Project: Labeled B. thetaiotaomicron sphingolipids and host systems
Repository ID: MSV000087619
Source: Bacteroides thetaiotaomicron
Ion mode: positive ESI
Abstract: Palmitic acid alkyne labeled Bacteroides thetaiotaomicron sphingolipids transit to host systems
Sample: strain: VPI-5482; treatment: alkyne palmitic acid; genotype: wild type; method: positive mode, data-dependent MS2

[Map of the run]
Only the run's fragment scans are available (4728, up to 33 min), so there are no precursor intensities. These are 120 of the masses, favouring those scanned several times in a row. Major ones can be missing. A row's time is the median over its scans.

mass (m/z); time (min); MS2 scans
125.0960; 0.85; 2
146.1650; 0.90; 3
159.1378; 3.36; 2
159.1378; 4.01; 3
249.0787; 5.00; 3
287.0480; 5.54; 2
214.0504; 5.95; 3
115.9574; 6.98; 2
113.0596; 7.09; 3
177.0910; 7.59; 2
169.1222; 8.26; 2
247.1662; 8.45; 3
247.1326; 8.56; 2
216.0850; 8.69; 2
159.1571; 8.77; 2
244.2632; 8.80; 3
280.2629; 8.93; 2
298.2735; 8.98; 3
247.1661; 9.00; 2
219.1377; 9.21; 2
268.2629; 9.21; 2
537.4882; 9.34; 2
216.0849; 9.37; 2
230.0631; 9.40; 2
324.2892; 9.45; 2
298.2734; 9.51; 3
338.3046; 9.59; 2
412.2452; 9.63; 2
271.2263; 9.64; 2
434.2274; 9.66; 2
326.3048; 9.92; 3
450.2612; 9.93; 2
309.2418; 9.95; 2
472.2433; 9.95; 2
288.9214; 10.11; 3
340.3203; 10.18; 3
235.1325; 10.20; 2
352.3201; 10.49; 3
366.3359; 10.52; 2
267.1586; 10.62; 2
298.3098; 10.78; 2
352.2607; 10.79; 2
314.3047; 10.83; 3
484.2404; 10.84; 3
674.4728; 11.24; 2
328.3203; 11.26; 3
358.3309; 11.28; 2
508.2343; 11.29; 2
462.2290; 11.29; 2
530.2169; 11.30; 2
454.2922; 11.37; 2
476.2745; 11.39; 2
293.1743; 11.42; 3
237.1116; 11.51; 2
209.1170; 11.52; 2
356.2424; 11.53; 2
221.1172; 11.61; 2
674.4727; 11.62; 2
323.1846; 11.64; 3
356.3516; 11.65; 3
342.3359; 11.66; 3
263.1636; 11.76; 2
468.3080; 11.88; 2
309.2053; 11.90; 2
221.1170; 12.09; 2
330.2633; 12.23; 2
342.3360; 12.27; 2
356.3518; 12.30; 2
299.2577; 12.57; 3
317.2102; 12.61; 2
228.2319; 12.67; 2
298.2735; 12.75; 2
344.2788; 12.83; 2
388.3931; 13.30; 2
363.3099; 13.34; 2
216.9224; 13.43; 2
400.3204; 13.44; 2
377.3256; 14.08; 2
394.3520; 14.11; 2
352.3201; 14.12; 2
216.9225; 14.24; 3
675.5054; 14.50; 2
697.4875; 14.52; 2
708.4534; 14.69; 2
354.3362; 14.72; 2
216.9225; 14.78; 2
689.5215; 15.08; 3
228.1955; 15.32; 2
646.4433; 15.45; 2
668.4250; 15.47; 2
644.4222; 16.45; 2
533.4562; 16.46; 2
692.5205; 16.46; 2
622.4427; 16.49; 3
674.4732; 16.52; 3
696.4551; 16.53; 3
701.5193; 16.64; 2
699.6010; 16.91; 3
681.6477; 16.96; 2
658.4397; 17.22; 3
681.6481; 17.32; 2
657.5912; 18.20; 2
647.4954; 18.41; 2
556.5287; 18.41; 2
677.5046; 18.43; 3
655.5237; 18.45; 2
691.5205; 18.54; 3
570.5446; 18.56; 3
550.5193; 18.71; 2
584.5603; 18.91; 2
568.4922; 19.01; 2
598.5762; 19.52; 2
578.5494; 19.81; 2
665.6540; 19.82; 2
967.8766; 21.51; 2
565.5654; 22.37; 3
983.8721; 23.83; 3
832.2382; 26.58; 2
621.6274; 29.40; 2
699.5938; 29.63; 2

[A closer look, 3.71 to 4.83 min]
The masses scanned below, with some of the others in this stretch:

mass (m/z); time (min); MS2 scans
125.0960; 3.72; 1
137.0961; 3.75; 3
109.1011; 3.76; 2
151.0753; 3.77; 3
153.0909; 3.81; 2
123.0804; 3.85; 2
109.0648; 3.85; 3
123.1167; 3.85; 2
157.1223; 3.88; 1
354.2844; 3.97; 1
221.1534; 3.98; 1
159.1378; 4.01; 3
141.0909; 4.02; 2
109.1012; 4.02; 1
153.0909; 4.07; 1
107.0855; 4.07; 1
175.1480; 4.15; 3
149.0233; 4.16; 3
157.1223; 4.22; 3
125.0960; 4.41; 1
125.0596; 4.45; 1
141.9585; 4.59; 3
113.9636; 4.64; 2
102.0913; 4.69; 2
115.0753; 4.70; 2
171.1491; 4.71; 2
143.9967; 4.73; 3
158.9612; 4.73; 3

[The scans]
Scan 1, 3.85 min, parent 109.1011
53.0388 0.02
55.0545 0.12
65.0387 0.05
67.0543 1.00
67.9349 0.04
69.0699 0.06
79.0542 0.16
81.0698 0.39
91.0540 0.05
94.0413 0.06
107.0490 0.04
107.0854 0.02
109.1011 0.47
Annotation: The ion is C8H13+. Estimated probability 1.00.
Peak assignments: 109.1011 C8H13+ precursor | 81.0698 C6H9+ | 79.0542 C6H7+ | 69.0699 C5H9+ | 67.0543 C5H7+ | 65.0387 C5H5+ | 55.0545 C4H7+

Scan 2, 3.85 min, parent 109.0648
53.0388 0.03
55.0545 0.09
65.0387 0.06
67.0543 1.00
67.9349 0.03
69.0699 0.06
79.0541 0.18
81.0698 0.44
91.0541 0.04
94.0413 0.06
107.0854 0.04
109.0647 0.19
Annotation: The ion is C7H9O+. Estimated probability 1.00.
Peak assignments: 109.0647 C7H9O+ precursor | 91.0541 C7H7+ | 81.0698 C6H9+ | 79.0541 C6H7+ | 67.0543 C5H7+ | 65.0387 C5H5+ | 55.0545 C4H7+

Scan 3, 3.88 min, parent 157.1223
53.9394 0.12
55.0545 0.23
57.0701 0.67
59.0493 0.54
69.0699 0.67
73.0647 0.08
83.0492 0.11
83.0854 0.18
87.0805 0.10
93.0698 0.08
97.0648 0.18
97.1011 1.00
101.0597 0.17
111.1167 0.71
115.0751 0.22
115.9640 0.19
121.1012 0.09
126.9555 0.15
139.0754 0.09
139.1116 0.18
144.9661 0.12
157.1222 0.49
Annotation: Likely formula C9H16O2 ([M+H]+, ion C9H17O2+). Estimated probability 0.94.
Peak assignments: 157.1222 C9H17O2+ precursor | 139.1116 C9H15O+ | 121.1012 C9H13+ | 115.0751 C6H11O2+ | 111.1167 C8H15+ | 101.0597 C5H9O2+ | 97.1011 C7H13+ | 97.0648 C6H9O+ | 93.0698 C7H9+ | 87.0805 C5H11O+ | 83.0854 C6H11+ | 83.0492 C5H7O+ | 73.0647 C4H9O+ | 69.0699 C5H9+ | 59.0493 C3H7O+ | 57.0701 C4H9+ | 55.0545 C4H7+

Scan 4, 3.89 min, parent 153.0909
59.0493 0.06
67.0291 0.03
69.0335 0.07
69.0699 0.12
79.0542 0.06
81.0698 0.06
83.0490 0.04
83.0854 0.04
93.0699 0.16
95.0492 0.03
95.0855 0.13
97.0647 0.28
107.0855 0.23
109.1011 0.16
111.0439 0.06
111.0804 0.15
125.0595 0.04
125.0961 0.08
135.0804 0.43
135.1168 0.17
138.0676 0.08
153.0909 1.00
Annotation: Likely formula C9H12O2 ([M+H]+, ion C9H13O2+). Estimated probability 0.75.
Peak assignments: 153.0909 C9H13O2+ precursor | 138.0676 C8H10O2+• | 135.0804 C9H11O+ | 125.0961 C8H13O+ | 125.0595 C7H9O2+ | 111.0804 C7H11O+ | 111.0439 C6H7O2+ | 109.1011 C8H13+ | 107.0855 C8H11+ | 97.0647 C6H9O+ | 95.0855 C7H11+ | 95.0492 C6H7O+ | 93.0699 C7H9+ | 83.0854 C6H11+ | 83.0490 C5H7O+ | 81.0698 C6H9+ | 79.0542 C6H7+ | 69.0699 C5H9+ | 69.0335 C4H5O+ | 59.0493 C3H7O+
Candidates for C9H12O2 [M+H]+, with the chance of each: 0.07 2-Propenyl 2,4-hexadienoate, C=CCOC(=O)C=CC=CC | 0.04 [(2Z,4Z)-hepta-2,4,6-trienyl] acetate, C=CC=CC=CCOC(C)=O | 0.89 none of these

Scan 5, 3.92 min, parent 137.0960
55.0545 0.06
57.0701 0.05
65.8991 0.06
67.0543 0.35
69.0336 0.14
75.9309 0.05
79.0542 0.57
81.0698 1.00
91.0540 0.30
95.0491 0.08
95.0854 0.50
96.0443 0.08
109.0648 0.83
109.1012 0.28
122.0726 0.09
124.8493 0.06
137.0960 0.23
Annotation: The ion is C9H13O+. Estimated probability 1.00.
Peak assignments: 137.0960 C9H13O+ precursor | 109.1012 C8H13+ | 109.0648 C7H9O+ | 95.0854 C7H11+ | 95.0491 C6H7O+ | 91.0540 C7H7+ | 81.0698 C6H9+ | 79.0542 C6H7+ | 69.0336 C4H5O+ | 67.0543 C5H7+ | 57.0701 C4H9+ | 55.0545 C4H7+

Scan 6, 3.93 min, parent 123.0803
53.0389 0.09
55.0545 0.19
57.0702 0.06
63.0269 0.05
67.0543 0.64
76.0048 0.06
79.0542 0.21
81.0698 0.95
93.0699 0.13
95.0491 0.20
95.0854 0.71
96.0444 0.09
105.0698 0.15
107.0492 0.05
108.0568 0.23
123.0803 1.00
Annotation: The ion is C8H11O+. Estimated probability 1.00. Likely class: Phenols.
Peak assignments: 123.0803 C8H11O+ precursor | 108.0568 C7H8O+• | 107.0492 C7H7O+ | 105.0698 C8H9+ | 95.0854 C7H11+ | 95.0491 C6H7O+ | 93.0699 C7H9+ | 81.0698 C6H9+ | 79.0542 C6H7+ | 67.0543 C5H7+ | 57.0702 C4H9+ | 55.0545 C4H7+ | 53.0389 C4H5+

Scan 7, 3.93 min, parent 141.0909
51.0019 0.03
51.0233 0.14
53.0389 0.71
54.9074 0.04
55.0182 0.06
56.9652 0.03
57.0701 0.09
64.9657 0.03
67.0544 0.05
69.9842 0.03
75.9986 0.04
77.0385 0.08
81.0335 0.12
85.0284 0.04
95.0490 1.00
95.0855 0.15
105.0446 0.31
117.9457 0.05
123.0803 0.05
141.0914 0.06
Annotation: The ion is C8H13O2+. Estimated probability 1.00.
Peak assignments: 141.0914 C8H13O2+ precursor | 123.0803 C8H11O+ | 95.0855 C7H11+ | 95.0490 C6H7O+ | 85.0284 C4H5O2+ | 81.0335 C5H5O+ | 77.0385 C6H5+ | 67.0544 C5H7+ | 57.0701 C4H9+ | 55.0182 C3H3O+ | 53.0389 C4H5+ | 51.0233 C4H3+

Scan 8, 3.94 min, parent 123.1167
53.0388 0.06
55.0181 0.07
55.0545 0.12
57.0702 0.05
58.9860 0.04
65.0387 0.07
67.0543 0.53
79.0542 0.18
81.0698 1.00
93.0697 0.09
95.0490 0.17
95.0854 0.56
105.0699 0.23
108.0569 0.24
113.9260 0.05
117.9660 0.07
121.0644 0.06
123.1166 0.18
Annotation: The ion is C9H15+. Estimated probability 1.00.
Peak assignments: 123.1166 C9H15+ precursor | 95.0854 C7H11+ | 93.0697 C7H9+ | 81.0698 C6H9+ | 79.0542 C6H7+ | 67.0543 C5H7+ | 65.0387 C5H5+ | 57.0702 C4H9+ | 55.0545 C4H7+ | 53.0388 C4H5+

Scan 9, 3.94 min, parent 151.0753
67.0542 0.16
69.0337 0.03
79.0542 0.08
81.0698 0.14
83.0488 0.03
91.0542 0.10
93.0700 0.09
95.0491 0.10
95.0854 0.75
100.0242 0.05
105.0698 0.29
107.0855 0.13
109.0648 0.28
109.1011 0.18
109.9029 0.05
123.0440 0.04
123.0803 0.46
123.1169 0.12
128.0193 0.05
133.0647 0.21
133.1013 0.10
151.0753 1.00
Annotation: The ion is C9H11O2+. Estimated probability 1.00.
Peak assignments: 151.0753 C9H11O2+ precursor | 133.0647 C9H9O+ | 123.0803 C8H11O+ | 123.0440 C7H7O2+ | 109.0648 C7H9O+ | 107.0855 C8H11+ | 105.0698 C8H9+ | 95.0854 C7H11+ | 95.0491 C6H7O+ | 93.0700 C7H9+ | 91.0542 C7H7+ | 83.0488 C5H7O+ | 81.0698 C6H9+ | 79.0542 C6H7+ | 67.0542 C5H7+

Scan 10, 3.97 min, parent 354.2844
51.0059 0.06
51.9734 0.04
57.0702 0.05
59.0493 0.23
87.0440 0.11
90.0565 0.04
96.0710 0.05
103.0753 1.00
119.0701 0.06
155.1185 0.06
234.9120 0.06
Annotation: Likely formula C17H36O6 ([M+NH4]+, ion C17H40NO6+). Estimated probability 0.92. Likely class: Organooxygen compounds.
Peak assignments: 119.0701 C5H11O3+ | 103.0753 C5H11O2+ | 87.0440 C4H7O2+ | 59.0493 C3H7O+ | 57.0702 C4H9+
Candidates for C17H36O6 [M+NH4]+, with the chance of each: 0.38 CCCCOCCOCCOCOCCOCCOCCCC | 0.62 none of these

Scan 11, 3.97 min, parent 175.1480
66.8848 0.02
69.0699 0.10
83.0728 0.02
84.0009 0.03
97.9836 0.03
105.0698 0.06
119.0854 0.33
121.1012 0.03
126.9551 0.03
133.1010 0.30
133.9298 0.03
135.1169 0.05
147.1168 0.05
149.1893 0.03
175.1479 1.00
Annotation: The ion is C13H19+. Estimated probability 1.00.
Peak assignments: 175.1479 C13H19+ precursor | 147.1168 C11H15+ | 135.1169 C10H15+ | 133.1010 C10H13+ | 121.1012 C9H13+ | 119.0854 C9H11+ | 105.0698 C8H9+ | 69.0699 C5H9+
Candidates for C13H20O [M+H-H2O]+, with the chance of each: 0.12 2,5,5-trimethyl-1,3,6,7-tetrahydronaphthalen-2-ol, CC1(O)CC=C2C(=CCCC2(C)C)C1 | 0.03 CC1=CC2=CC(O)CC(C)(C)C2CC1 (in silico) | 0.85 none of these

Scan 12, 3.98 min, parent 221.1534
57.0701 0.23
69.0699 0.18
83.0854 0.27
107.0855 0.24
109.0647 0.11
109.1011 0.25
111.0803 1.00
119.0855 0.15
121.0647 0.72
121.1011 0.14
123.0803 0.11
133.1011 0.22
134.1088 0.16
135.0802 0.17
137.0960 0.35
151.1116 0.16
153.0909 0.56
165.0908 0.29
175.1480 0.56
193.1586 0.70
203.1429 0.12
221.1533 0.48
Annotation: The ion is C14H21O2+. Estimated probability 1.00.
Peak assignments: 221.1533 C14H21O2+ precursor | 203.1429 C14H19O+ | 193.1586 C13H21O+ | 175.1480 C13H19+ | 165.0908 C10H13O2+ | 153.0909 C9H13O2+ | 151.1116 C10H15O+ | 137.0960 C9H13O+ | 135.0802 C9H11O+ | 134.1088 C10H14+• | 133.1011 C10H13+ | 123.0803 C8H11O+ | 121.1011 C9H13+ | 121.0647 C8H9O+ | 119.0855 C9H11+ | 111.0803 C7H11O+ | 109.1011 C8H13+ | 109.0647 C7H9O+ | 107.0855 C8H11+ | 83.0854 C6H11+ | 69.0699 C5H9+ | 57.0701 C4H9+

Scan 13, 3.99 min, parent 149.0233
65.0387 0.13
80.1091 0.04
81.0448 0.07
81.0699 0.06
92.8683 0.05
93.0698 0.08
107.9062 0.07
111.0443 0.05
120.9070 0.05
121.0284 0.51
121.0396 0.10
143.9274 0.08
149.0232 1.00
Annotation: The ion is C8H5O3+. Estimated probability 0.99.
Peak assignments: 149.0232 C8H5O3+ precursor | 121.0284 C7H5O2+ | 65.0387 C5H5+

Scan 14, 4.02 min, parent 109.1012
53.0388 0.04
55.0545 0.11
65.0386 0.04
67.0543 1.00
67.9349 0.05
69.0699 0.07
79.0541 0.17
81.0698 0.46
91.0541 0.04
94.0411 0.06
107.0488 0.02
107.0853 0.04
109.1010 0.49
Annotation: The ion is C8H13+. Estimated probability 1.00.
Peak assignments: 109.1010 C8H13+ precursor | 81.0698 C6H9+ | 79.0541 C6H7+ | 69.0699 C5H9+ | 67.0543 C5H7+ | 55.0545 C4H7+ | 53.0388 C4H5+

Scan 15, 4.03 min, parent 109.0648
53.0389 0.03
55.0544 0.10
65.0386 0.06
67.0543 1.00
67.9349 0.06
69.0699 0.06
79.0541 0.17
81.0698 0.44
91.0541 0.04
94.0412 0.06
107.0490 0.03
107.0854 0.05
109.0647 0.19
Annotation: The ion is C7H9O+. Estimated probability 1.00.
Peak assignments: 109.0647 C7H9O+ precursor | 81.0698 C6H9+ | 79.0541 C6H7+ | 67.0543 C5H7+ | 65.0386 C5H5+ | 55.0544 C4H7+

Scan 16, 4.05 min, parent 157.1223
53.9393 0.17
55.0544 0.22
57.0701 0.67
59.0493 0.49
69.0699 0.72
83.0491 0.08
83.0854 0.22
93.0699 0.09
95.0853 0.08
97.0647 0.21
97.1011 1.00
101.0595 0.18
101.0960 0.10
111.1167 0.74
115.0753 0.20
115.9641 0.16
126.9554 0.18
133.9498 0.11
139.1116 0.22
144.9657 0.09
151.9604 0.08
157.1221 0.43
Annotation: Likely formula C9H16O2 ([M+H]+, ion C9H17O2+). Estimated probability 0.94.
Peak assignments: 157.1221 C9H17O2+ precursor | 139.1116 C9H15O+ | 115.0753 C6H11O2+ | 111.1167 C8H15+ | 101.0960 C6H13O+ | 101.0595 C5H9O2+ | 97.1011 C7H13+ | 97.0647 C6H9O+ | 95.0853 C7H11+ | 93.0699 C7H9+ | 83.0854 C6H11+ | 83.0491 C5H7O+ | 69.0699 C5H9+ | 59.0493 C3H7O+ | 57.0701 C4H9+ | 55.0544 C4H7+

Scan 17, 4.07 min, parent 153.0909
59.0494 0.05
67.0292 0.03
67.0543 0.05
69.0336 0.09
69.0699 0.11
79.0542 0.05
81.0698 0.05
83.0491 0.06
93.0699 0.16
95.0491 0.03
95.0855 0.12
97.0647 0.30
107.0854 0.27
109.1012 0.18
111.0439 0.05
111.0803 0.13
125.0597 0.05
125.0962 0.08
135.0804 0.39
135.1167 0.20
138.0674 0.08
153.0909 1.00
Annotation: Likely formula C9H12O2 ([M+H]+, ion C9H13O2+). Estimated probability 0.76.
Peak assignments: 153.0909 C9H13O2+ precursor | 138.0674 C8H10O2+• | 135.0804 C9H11O+ | 125.0962 C8H13O+ | 125.0597 C7H9O2+ | 111.0803 C7H11O+ | 111.0439 C6H7O2+ | 109.1012 C8H13+ | 107.0854 C8H11+ | 97.0647 C6H9O+ | 95.0855 C7H11+ | 95.0491 C6H7O+ | 93.0699 C7H9+ | 83.0491 C5H7O+ | 81.0698 C6H9+ | 79.0542 C6H7+ | 69.0699 C5H9+ | 69.0336 C4H5O+ | 67.0543 C5H7+ | 59.0494 C3H7O+
Candidates for C9H12O2 [M+H]+, with the chance of each: 0.07 2-Propenyl 2,4-hexadienoate, C=CCOC(=O)C=CC=CC | 0.04 [(2Z,4Z)-hepta-2,4,6-trienyl] acetate, C=CC=CC=CCOC(C)=O | 0.89 none of these

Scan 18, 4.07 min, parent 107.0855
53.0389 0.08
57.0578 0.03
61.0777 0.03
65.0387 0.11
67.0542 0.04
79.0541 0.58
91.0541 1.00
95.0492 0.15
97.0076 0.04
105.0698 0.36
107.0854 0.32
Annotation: The ion is C8H11+. Estimated probability 1.00.
Peak assignments: 107.0854 C8H11+ precursor | 91.0541 C7H7+ | 79.0541 C6H7+ | 65.0387 C5H5+ | 53.0389 C4H5+

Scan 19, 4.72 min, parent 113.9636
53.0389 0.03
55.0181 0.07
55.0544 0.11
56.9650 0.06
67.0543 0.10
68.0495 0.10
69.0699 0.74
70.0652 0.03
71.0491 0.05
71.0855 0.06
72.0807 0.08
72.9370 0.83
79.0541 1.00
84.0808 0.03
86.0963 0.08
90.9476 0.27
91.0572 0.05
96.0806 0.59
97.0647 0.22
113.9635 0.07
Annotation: Reads as iron adduct ion (FeC2H4NO+). Estimated probability 0.97.

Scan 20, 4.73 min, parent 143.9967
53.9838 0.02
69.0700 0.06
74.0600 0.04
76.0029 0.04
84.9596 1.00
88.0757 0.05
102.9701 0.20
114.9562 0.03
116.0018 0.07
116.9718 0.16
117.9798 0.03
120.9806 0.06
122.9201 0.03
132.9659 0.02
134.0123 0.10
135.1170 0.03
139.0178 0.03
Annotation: Likely inorganic or metal-containing ion. Estimated probability 0.80.

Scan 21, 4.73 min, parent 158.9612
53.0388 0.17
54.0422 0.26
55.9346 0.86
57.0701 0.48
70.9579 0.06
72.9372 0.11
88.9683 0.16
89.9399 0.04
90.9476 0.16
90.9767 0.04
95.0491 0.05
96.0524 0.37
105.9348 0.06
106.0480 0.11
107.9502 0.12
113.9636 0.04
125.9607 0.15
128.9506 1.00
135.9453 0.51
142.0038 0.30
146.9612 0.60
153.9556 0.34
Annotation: Likely inorganic or metal-containing ion. Estimated probability 0.80.

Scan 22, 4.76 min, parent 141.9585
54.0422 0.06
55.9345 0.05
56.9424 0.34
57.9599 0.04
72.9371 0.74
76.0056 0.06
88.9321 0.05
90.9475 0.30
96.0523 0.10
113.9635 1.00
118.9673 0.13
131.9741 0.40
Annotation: Likely inorganic or metal-containing ion. Estimated probability 0.80.

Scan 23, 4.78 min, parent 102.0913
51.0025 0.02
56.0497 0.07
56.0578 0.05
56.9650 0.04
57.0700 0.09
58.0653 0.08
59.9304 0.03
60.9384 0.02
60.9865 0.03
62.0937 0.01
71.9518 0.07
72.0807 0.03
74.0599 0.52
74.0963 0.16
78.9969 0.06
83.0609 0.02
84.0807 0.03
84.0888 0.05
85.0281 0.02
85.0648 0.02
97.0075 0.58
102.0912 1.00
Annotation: The ion is C5H12NO+. Estimated probability 1.00. Likely class: Carboxylic acids and derivatives. May be an in-source fragment.
Peak assignments: 102.0912 C5H12NO+ precursor | 85.0648 C5H9O+ | 84.0807 C5H10N+ | 74.0963 C4H12N+ | 74.0599 C3H8NO+ | 72.0807 C4H10N+ | 58.0653 C3H8N+ | 57.0700 C4H9+ | 56.0497 C3H6N+

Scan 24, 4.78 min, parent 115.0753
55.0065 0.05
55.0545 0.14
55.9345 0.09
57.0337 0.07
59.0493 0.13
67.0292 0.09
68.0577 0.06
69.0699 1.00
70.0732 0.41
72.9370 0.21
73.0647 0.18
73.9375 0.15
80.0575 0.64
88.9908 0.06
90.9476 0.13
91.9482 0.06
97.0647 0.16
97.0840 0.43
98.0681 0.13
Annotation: Likely formula C6H10O2 ([M+H]+, ion C6H11O2+).

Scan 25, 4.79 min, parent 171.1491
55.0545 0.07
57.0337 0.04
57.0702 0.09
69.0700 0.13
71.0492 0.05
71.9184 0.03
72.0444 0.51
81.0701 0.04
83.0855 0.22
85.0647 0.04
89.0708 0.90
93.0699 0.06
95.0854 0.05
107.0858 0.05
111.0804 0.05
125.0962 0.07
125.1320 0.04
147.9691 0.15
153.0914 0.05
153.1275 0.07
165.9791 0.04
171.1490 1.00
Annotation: Likely formula C9H18N2O ([M+H]+, ion C9H19N2O+). Estimated probability 0.87.
Peak assignments: 171.1490 C9H19N2O+ precursor | 125.0962 C8H13O+ | 111.0804 C7H11O+ | 107.0858 C8H11+ | 95.0854 C7H11+ | 93.0699 C7H9+ | 89.0708 C3H9N2O+ | 83.0855 C6H11+ | 81.0701 C6H9+ | 72.0444 C3H6NO+ | 71.0492 C4H7O+ | 69.0700 C5H9+ | 57.0702 C4H9+ | 57.0337 C3H5O+ | 55.0545 C4H7+
Candidates for C9H18N2O [M+H]+, with the chance of each: 0.23 3-Cyclohexyl-1,1-dimethylurea, CN(C)C(=O)NC1CCCCC1 | 0.77 none of these

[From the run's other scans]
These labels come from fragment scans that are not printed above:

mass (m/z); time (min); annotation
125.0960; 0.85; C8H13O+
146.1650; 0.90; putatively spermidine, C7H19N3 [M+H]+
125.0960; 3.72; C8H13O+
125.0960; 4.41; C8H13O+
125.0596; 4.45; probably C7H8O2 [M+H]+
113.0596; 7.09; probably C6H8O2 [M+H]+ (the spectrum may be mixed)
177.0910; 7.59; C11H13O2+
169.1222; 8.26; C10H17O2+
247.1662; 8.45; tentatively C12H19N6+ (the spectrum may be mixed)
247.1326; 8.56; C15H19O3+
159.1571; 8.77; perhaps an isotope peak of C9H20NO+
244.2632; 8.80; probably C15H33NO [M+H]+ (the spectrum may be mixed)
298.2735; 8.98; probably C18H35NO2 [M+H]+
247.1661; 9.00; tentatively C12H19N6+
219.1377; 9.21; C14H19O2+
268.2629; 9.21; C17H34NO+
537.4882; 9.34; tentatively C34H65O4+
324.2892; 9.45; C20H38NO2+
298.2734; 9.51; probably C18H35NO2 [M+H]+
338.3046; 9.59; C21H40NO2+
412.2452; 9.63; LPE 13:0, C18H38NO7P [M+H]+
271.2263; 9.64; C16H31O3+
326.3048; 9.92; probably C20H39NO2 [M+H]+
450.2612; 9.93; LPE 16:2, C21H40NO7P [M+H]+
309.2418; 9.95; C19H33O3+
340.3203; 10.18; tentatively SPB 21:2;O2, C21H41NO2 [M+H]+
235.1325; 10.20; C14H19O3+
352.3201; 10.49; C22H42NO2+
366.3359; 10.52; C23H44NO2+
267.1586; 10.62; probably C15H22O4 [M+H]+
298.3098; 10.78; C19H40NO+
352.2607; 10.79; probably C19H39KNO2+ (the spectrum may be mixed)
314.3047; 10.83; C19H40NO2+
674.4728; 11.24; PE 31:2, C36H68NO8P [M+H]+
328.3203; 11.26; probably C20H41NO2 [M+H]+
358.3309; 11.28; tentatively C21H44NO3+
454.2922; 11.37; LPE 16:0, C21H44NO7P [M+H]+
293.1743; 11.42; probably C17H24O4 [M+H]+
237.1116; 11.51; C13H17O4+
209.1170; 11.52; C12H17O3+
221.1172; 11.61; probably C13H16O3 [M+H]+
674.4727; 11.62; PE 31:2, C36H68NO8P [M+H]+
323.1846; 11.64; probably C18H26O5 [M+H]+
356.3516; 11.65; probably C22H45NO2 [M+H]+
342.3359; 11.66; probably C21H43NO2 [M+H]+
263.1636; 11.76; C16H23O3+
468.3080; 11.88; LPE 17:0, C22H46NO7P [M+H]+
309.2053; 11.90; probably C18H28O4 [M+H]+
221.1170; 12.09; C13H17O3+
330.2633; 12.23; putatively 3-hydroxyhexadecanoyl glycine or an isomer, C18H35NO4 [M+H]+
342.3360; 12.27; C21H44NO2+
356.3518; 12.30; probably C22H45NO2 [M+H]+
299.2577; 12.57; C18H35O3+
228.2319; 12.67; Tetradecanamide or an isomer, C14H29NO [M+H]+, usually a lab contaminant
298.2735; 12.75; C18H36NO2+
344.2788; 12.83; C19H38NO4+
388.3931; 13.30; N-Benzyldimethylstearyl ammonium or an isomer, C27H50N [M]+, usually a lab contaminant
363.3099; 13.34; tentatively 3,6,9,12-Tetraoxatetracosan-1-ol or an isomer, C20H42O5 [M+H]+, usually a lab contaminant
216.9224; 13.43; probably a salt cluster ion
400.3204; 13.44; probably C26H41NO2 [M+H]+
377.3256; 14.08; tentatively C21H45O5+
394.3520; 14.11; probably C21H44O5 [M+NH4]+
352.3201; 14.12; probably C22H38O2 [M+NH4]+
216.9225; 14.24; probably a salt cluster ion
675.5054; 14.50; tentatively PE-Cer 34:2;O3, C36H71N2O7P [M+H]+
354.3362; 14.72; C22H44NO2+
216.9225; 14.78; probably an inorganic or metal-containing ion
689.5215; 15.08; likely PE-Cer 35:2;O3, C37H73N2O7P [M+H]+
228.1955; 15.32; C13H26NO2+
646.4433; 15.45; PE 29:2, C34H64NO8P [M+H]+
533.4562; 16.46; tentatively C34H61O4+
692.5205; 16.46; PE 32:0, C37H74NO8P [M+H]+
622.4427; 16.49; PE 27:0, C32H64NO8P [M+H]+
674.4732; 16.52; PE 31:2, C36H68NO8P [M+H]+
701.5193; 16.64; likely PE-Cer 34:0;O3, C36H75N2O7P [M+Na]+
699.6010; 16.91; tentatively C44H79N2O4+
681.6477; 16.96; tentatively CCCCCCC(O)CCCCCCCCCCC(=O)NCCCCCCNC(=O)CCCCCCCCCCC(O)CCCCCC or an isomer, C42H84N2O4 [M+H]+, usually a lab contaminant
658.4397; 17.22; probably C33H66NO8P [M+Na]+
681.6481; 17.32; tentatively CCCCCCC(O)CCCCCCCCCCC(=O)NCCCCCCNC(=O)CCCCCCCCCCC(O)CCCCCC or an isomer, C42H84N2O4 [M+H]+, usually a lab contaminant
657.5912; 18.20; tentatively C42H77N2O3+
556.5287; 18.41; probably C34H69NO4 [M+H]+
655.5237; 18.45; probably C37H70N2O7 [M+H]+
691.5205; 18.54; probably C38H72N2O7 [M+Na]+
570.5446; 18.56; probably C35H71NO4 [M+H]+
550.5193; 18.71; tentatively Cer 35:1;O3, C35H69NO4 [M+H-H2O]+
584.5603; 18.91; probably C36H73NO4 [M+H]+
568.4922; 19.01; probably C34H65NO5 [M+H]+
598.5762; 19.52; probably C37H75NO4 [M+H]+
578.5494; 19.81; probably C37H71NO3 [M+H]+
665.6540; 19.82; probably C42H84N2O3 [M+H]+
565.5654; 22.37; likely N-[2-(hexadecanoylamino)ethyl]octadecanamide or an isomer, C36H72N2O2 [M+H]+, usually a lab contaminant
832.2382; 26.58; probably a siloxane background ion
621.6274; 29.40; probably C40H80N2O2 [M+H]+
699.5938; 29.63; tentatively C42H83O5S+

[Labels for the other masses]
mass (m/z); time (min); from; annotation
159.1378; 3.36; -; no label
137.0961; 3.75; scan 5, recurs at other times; C9H13O+ (perhaps background, or a peak's tail)
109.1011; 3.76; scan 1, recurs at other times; C8H13+ (perhaps background, or a peak's tail)
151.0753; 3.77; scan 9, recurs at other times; C9H11O2+ (perhaps background, or a peak's tail)
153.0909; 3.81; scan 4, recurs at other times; probably C9H12O2 [M+H]+ (perhaps background, or a peak's tail)
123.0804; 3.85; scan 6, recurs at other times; C8H11O+ (perhaps background, or a peak's tail)
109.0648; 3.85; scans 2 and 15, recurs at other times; C7H9O+ (perhaps background, or a peak's tail)
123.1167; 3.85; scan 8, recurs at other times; C9H15+ (perhaps background, or a peak's tail)
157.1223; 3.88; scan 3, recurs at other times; probably C9H16O2 [M+H]+ (perhaps background, or a peak's tail)
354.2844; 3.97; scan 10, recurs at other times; probably C17H36O6 [M+NH4]+ (perhaps background, or a peak's tail)
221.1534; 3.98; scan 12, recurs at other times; C14H21O2+ (perhaps background, or a peak's tail)
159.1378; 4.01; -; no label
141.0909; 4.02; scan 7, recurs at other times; C8H13O2+ (perhaps background, or a peak's tail)
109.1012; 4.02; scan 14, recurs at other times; C8H13+ (perhaps background, or a peak's tail)
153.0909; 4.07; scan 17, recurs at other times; probably C9H12O2 [M+H]+ (perhaps background, or a peak's tail)
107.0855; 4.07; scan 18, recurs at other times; C8H11+ (perhaps background, or a peak's tail)
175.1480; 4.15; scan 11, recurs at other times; C13H19+ (perhaps background, or a peak's tail)
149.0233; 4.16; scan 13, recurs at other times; C8H5O3+ (perhaps background, or a peak's tail)
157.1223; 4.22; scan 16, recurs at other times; probably C9H16O2 [M+H]+ (perhaps background, or a peak's tail)
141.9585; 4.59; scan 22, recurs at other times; probably an inorganic or metal-containing ion (perhaps background, or a peak's tail)
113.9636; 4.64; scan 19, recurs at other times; probably an iron adduct ion (perhaps background, or a peak's tail)
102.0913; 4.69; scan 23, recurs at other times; C5H12NO+ (perhaps background, or a peak's tail)
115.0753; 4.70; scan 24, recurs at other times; probably C6H10O2 [M+H]+ (perhaps background, or a peak's tail)
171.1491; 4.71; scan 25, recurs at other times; probably C9H18N2O [M+H]+ (perhaps background, or a peak's tail)
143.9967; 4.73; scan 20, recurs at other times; probably an inorganic or metal-containing ion (perhaps background, or a peak's tail)
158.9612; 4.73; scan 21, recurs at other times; probably an inorganic or metal-containing ion (perhaps background, or a peak's tail)
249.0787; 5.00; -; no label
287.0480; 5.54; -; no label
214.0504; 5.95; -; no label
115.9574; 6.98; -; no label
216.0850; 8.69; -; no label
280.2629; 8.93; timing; probably [M+H-H2O]+ of the molecule that gives 298.2735 (C18H35NO2)
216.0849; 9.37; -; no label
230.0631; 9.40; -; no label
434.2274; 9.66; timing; probably [M+Na]+ of the molecule that gives 412.2452 (LPE 13:0)
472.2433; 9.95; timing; probably [M+Na]+ of the molecule that gives 450.2612 (LPE 16:2)
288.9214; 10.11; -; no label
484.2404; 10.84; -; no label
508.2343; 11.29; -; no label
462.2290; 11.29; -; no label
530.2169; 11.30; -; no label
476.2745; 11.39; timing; probably [M+Na]+ of the molecule that gives 454.2922 (LPE 16:0)
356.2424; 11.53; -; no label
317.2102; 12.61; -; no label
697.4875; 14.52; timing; probably [M+Na]+ of the molecule that gives 675.5054 (tentatively PE-Cer 34:2;O3)
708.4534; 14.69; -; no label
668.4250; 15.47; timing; probably [M+Na]+ of the molecule that gives 646.4433 (PE 29:2)
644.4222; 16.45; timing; probably [M+Na]+ of the molecule that gives 622.4427 (PE 27:0)
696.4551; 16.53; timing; probably [M+Na]+ of the molecule that gives 674.4732 (PE 31:2)
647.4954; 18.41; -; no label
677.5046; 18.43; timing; probably [M+Na]+ of the molecule that gives 655.5237 (C37H70N2O7)
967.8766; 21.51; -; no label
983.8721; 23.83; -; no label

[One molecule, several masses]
- At 8.98 min, 2 masses probably come from one molecule, C18H35NO2: 298.2735 [M+H]+ and 280.2629 [M+H-H2O]+.
- At 9.63 min, 2 masses probably come from one molecule, LPE 13:0 (C18H38NO7P): 412.2452 [M+H]+ and 434.2274 [M+Na]+.
- At 9.93 min, 2 masses probably come from one molecule, LPE 16:2 (C21H40NO7P): 450.2612 [M+H]+ and 472.2433 [M+Na]+.
- At 11.37 min, 2 masses probably come from one molecule, LPE 16:0 (C21H44NO7P): 454.2922 [M+H]+ and 476.2745 [M+Na]+.
- At 14.50 min, 2 masses probably come from one molecule, tentatively PE-Cer 34:2;O3 (C36H71N2O7P): 675.5054 [M+H]+ and 697.4875 [M+Na]+.
- At 15.45 min, 2 masses probably come from one molecule, PE 29:2 (C34H64NO8P): 646.4433 [M+H]+ and 668.4250 [M+Na]+.
- At 16.49 min, 2 masses probably come from one molecule, PE 27:0 (C32H64NO8P): 622.4427 [M+H]+ and 644.4222 [M+Na]+.
- At 16.52 min, 2 masses probably come from one molecule, PE 31:2 (C36H68NO8P): 674.4732 [M+H]+ and 696.4551 [M+Na]+.
- At 18.45 min, 2 masses probably come from one molecule, C37H70N2O7: 655.5237 [M+H]+ and 677.5046 [M+Na]+.